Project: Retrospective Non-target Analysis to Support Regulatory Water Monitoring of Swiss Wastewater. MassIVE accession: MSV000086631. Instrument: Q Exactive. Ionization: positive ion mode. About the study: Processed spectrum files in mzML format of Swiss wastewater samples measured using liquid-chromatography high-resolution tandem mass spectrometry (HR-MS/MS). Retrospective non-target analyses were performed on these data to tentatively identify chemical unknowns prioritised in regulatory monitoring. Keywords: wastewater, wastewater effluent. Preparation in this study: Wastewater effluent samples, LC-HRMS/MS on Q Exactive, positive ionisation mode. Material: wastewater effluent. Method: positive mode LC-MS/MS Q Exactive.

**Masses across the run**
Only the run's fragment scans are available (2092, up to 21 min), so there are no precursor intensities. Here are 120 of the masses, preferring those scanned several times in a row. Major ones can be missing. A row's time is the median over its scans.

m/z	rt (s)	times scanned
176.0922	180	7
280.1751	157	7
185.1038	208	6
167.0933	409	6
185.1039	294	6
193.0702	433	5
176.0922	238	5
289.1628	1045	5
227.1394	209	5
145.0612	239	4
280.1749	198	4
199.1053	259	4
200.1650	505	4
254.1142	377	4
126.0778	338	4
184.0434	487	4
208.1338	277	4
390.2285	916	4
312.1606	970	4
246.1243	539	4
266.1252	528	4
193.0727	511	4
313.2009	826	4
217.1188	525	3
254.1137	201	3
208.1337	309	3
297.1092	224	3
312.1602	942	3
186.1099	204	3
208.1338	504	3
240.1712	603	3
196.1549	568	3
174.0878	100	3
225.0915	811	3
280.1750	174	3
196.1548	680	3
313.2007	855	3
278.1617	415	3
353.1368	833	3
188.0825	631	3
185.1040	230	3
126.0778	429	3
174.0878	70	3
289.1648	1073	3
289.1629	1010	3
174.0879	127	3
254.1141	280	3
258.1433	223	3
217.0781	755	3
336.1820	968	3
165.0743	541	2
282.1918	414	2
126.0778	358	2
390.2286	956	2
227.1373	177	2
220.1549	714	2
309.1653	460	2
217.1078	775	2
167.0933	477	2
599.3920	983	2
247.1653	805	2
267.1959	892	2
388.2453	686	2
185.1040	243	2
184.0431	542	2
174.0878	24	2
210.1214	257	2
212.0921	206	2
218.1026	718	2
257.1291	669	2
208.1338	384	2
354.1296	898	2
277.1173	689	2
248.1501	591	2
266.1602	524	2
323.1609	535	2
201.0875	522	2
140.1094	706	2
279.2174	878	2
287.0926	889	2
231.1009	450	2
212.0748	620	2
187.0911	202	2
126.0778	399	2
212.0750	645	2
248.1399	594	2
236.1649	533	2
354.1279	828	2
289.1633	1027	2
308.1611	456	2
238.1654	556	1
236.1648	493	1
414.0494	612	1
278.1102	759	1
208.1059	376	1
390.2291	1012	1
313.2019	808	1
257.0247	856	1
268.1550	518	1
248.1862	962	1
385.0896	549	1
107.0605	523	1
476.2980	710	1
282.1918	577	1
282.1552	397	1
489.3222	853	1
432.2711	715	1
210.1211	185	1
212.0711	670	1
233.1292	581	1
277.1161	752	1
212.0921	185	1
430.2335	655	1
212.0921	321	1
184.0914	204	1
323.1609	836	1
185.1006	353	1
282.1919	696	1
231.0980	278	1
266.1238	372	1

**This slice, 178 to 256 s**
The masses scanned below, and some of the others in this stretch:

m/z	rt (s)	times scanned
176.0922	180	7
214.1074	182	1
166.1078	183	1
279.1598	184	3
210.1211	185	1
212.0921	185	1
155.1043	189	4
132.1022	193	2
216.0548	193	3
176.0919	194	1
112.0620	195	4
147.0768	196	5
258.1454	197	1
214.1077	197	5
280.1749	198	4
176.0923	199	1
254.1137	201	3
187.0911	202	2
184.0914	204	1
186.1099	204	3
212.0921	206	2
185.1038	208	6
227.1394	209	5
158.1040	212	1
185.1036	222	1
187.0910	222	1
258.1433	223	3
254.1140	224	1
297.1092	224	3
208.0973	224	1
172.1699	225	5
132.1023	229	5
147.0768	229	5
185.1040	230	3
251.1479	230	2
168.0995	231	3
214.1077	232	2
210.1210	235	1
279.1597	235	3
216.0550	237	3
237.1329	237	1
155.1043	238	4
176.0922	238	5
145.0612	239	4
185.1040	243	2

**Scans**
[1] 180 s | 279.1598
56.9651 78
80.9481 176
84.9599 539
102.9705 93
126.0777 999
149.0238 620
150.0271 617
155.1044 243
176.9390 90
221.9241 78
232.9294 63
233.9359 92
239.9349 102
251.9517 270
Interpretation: Best ion formula, uncertain: C16H23O4+. Much of the strong signal is not assigned to this ion.

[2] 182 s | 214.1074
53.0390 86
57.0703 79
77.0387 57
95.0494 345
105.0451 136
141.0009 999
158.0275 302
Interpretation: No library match. No formula scored well. Small ions: 105.0451 C6H5N2+, 95.0494 C6H7O+, 77.0387 C6H5+, 57.0703 C4H9+, 53.0390 C4H5+.

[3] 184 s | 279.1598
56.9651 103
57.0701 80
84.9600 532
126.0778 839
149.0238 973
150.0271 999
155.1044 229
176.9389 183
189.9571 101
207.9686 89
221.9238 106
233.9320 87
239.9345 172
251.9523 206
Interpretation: Likely formula C16H22O4 ([M+H]+, ion C16H23O4+). Much of the strong signal is not assigned to this ion.

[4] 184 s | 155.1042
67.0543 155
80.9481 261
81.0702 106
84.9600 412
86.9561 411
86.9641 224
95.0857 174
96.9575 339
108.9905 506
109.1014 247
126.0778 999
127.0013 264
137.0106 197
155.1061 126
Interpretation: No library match. No formula scored well. Small ions: 81.0702 C6H9+.

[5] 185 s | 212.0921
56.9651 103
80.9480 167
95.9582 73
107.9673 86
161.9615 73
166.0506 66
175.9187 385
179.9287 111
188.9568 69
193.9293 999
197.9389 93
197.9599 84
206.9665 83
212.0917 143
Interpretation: Composition C10H14NO4+; not identified further. This scan alone may not settle the call.

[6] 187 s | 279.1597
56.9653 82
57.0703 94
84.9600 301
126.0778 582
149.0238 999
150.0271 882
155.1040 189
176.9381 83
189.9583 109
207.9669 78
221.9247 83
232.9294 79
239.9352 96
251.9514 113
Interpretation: Likely formula C16H22O4 ([M+H]+, ion C16H23O4+). Much of the strong signal is not assigned to this ion.

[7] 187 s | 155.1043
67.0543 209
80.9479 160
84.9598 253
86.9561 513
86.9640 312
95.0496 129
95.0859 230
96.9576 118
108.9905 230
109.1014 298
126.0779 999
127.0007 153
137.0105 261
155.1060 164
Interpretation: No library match. No formula scored well. Small ions: 95.0496 C6H7O+.

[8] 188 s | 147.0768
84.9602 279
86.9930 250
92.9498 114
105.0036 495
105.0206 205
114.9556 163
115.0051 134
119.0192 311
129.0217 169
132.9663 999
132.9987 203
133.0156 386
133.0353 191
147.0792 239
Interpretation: Composition C5H11N2O3+; not identified further. This scan alone may not settle the call. Much of the strong signal is not assigned to this ion.

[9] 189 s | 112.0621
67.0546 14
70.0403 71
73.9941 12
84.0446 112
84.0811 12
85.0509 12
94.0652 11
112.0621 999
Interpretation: Composition C3H6N5+; not identified further. This scan alone may not settle the call.

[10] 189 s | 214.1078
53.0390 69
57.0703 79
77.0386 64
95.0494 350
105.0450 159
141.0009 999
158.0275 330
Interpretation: Best ion formula, uncertain: C10H16NO4+. This spectrum alone may not be enough to confirm it. Much of the strong signal is not assigned to this ion.

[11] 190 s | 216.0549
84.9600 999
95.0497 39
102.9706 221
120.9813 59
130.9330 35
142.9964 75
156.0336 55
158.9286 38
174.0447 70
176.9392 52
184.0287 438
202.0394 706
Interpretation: Probably not a sample metabolite as such: calcium adduct ion, CaC7H14NO4+.

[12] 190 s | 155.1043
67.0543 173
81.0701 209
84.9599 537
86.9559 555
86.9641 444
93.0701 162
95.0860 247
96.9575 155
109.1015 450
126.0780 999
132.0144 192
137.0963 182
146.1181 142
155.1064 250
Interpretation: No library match. No formula scored well. Small ions: 81.0701 C6H9+.

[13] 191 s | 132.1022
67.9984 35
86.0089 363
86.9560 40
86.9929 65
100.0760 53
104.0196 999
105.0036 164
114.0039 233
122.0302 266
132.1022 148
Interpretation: Composition C6H14NO2+; not identified further. Much of the strong signal is not assigned to this ion.

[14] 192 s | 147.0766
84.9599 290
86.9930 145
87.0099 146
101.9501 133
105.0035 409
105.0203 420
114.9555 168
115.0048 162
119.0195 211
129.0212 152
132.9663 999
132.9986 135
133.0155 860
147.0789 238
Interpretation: Composition C5H11N2O3+; not identified further. This scan alone may not settle the call. Much of the strong signal is not assigned to this ion.

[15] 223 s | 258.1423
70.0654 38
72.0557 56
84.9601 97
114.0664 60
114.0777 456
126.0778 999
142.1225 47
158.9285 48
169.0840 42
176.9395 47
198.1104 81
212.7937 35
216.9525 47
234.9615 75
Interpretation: Best ion formula, uncertain: C7H16N9O2+.

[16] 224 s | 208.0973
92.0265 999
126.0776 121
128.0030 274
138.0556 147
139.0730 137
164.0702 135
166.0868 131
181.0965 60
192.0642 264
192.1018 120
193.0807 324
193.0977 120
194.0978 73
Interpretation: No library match. No formula scored well. Losses from the precursor: C2H2O to 166.0868. Small ions: 166.0868 C9H12NO2+, 138.0556 C7H8NO2+.

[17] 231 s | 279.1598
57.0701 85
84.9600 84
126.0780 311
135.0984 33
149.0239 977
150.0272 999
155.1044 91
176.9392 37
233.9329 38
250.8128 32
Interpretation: Composition C16H23O4+; not identified further. Much of the strong signal is not assigned to this ion.

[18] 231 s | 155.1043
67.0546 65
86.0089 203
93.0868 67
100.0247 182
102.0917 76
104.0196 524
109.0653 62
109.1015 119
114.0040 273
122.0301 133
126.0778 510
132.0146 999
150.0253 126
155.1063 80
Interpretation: Best ion formula, uncertain: C5H11N6+. Another ion of the same compound would help confirm this. Much of the strong signal is not assigned to this ion.

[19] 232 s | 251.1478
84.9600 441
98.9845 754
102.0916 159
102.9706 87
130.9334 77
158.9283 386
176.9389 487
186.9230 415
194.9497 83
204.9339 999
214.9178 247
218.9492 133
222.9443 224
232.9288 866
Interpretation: Likely inorganic or metal-containing ion.

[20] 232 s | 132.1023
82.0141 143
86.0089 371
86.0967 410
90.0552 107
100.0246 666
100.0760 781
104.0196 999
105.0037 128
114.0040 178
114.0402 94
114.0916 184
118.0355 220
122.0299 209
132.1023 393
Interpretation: Likely formula C6H13NO2 ([M+H]+, ion C6H14NO2+). Much of the strong signal is not assigned to this ion.

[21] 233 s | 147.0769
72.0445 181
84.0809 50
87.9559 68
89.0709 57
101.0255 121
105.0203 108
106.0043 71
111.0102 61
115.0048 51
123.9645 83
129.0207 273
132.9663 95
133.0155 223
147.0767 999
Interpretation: Composition C5H11N2O3+; not identified further. This scan alone may not settle the call.

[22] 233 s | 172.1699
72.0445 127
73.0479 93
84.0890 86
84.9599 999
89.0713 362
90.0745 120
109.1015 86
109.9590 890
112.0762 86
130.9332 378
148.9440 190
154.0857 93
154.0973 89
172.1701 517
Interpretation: Best ion formula, uncertain: C10H22NO+. This scan alone may not settle the call. Much of the strong signal is not assigned to this ion.

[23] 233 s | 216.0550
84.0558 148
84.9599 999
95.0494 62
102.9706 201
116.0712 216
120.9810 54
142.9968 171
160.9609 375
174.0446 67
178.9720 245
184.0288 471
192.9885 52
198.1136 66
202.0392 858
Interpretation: Probably not a sample metabolite as such: calcium adduct ion, CaC7H14NO4+.

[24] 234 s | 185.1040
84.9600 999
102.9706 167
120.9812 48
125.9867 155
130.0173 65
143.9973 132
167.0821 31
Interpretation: Best ion formula, uncertain: C7H13N4O2+. This scan alone may not settle the call. Much of the strong signal is not assigned to this ion.

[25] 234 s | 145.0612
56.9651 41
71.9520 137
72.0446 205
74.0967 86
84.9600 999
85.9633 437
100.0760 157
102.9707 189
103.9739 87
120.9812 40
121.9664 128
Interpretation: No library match. No formula scored well. Small ions: 72.0446 C3H6NO+.

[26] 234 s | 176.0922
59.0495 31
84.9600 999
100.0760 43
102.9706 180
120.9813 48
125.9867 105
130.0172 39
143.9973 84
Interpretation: Best ion formula, uncertain: C7H14NO4+. Much of the strong signal is not assigned to this ion.

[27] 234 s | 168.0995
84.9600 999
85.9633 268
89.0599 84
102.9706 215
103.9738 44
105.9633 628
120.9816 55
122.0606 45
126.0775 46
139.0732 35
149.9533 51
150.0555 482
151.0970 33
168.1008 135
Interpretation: Composition C5H10N7+; not identified further. This scan alone may not settle the call. Much of the strong signal is not assigned to this ion.

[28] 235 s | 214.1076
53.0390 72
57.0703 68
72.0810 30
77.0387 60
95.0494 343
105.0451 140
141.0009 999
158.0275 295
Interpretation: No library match. No formula scored well. Small ions: 105.0451 C6H5N2+, 95.0494 C6H7O+, 77.0387 C6H5+, 57.0703 C4H9+, 53.0390 C4H5+.

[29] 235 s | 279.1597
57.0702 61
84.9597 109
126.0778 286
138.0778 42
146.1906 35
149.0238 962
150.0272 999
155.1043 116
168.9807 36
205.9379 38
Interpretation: Composition C16H23O4+; not identified further. Much of the strong signal is not assigned to this ion.

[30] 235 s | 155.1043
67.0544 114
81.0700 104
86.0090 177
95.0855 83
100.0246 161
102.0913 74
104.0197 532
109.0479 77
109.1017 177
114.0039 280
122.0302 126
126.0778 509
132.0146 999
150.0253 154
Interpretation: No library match. No formula scored well. Small ions: 102.0913 C5H12NO+, 81.0700 C6H9+.

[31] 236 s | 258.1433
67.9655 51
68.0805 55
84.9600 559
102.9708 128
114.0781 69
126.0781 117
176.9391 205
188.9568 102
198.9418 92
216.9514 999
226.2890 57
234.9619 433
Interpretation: Likely inorganic or metal-containing ion.

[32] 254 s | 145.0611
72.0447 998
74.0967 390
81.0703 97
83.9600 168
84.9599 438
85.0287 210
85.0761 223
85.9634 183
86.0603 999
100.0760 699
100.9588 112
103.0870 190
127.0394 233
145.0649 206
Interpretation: Best ion formula, uncertain: C5H9N2O3+.
Peak formulas, by exact mass:
72.0447 C3H6NO+ loss of C2H3NO2
85.0287 C4H5O2+ loss of CH4N2O
86.0603 C4H8NO+ loss of CHNO2

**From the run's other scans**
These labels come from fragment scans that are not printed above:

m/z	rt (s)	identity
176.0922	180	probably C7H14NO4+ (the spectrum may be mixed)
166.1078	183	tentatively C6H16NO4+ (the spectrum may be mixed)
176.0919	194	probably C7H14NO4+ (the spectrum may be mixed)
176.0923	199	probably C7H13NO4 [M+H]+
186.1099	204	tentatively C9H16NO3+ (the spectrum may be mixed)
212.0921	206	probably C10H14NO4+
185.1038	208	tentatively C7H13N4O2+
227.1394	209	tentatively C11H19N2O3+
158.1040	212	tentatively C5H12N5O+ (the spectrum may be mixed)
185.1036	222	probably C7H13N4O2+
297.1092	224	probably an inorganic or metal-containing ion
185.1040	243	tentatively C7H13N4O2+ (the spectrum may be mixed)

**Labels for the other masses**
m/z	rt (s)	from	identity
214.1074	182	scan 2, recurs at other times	unknown (perhaps background, or a peak's tail)
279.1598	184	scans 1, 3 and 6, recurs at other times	probably C16H22O4 [M+H]+ (the spectrum may be mixed) (perhaps background, or a peak's tail)
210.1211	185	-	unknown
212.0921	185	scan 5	probably C10H14NO4+
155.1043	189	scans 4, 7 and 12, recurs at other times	unknown (perhaps background, or a peak's tail)
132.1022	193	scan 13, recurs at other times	probably C6H14NO2+ (the spectrum may be mixed) (perhaps background, or a peak's tail)
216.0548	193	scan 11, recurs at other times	probably a calcium adduct ion (perhaps background, or a peak's tail)
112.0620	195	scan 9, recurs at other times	probably C3H6N5+ (perhaps background, or a peak's tail)
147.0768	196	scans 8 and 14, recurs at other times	probably C5H11N2O3+ (the spectrum may be mixed) (perhaps background, or a peak's tail)
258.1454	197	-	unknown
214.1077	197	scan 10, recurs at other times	tentatively C10H16NO4+ (the spectrum may be mixed) (perhaps background, or a peak's tail)
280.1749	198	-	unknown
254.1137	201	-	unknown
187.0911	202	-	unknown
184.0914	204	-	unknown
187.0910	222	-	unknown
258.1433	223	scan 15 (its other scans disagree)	tentatively C7H16N9O2+
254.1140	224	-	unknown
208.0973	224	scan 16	unknown
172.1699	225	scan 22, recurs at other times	tentatively C10H22NO+ (the spectrum may be mixed) (perhaps background, or a peak's tail)
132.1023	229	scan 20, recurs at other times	probably C6H13NO2 [M+H]+ (the spectrum may be mixed) (perhaps background, or a peak's tail)
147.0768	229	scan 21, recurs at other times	probably C5H11N2O3+ (perhaps background, or a peak's tail)
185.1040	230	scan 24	tentatively C7H13N4O2+ (the spectrum may be mixed)
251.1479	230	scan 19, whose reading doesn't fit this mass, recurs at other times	unknown (perhaps background, or a peak's tail)
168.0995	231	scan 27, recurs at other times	probably C5H10N7+ (the spectrum may be mixed) (perhaps background, or a peak's tail)
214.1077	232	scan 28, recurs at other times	unknown (perhaps background, or a peak's tail)
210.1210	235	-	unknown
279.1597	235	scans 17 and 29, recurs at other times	probably C16H23O4+ (the spectrum may be mixed) (perhaps background, or a peak's tail)
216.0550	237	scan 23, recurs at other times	probably a calcium adduct ion (perhaps background, or a peak's tail)
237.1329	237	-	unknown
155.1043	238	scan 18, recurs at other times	tentatively C5H11N6+ (the spectrum may be mixed) (perhaps background, or a peak's tail)
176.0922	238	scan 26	tentatively C7H14NO4+ (the spectrum may be mixed)
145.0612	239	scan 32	tentatively C5H9N2O3+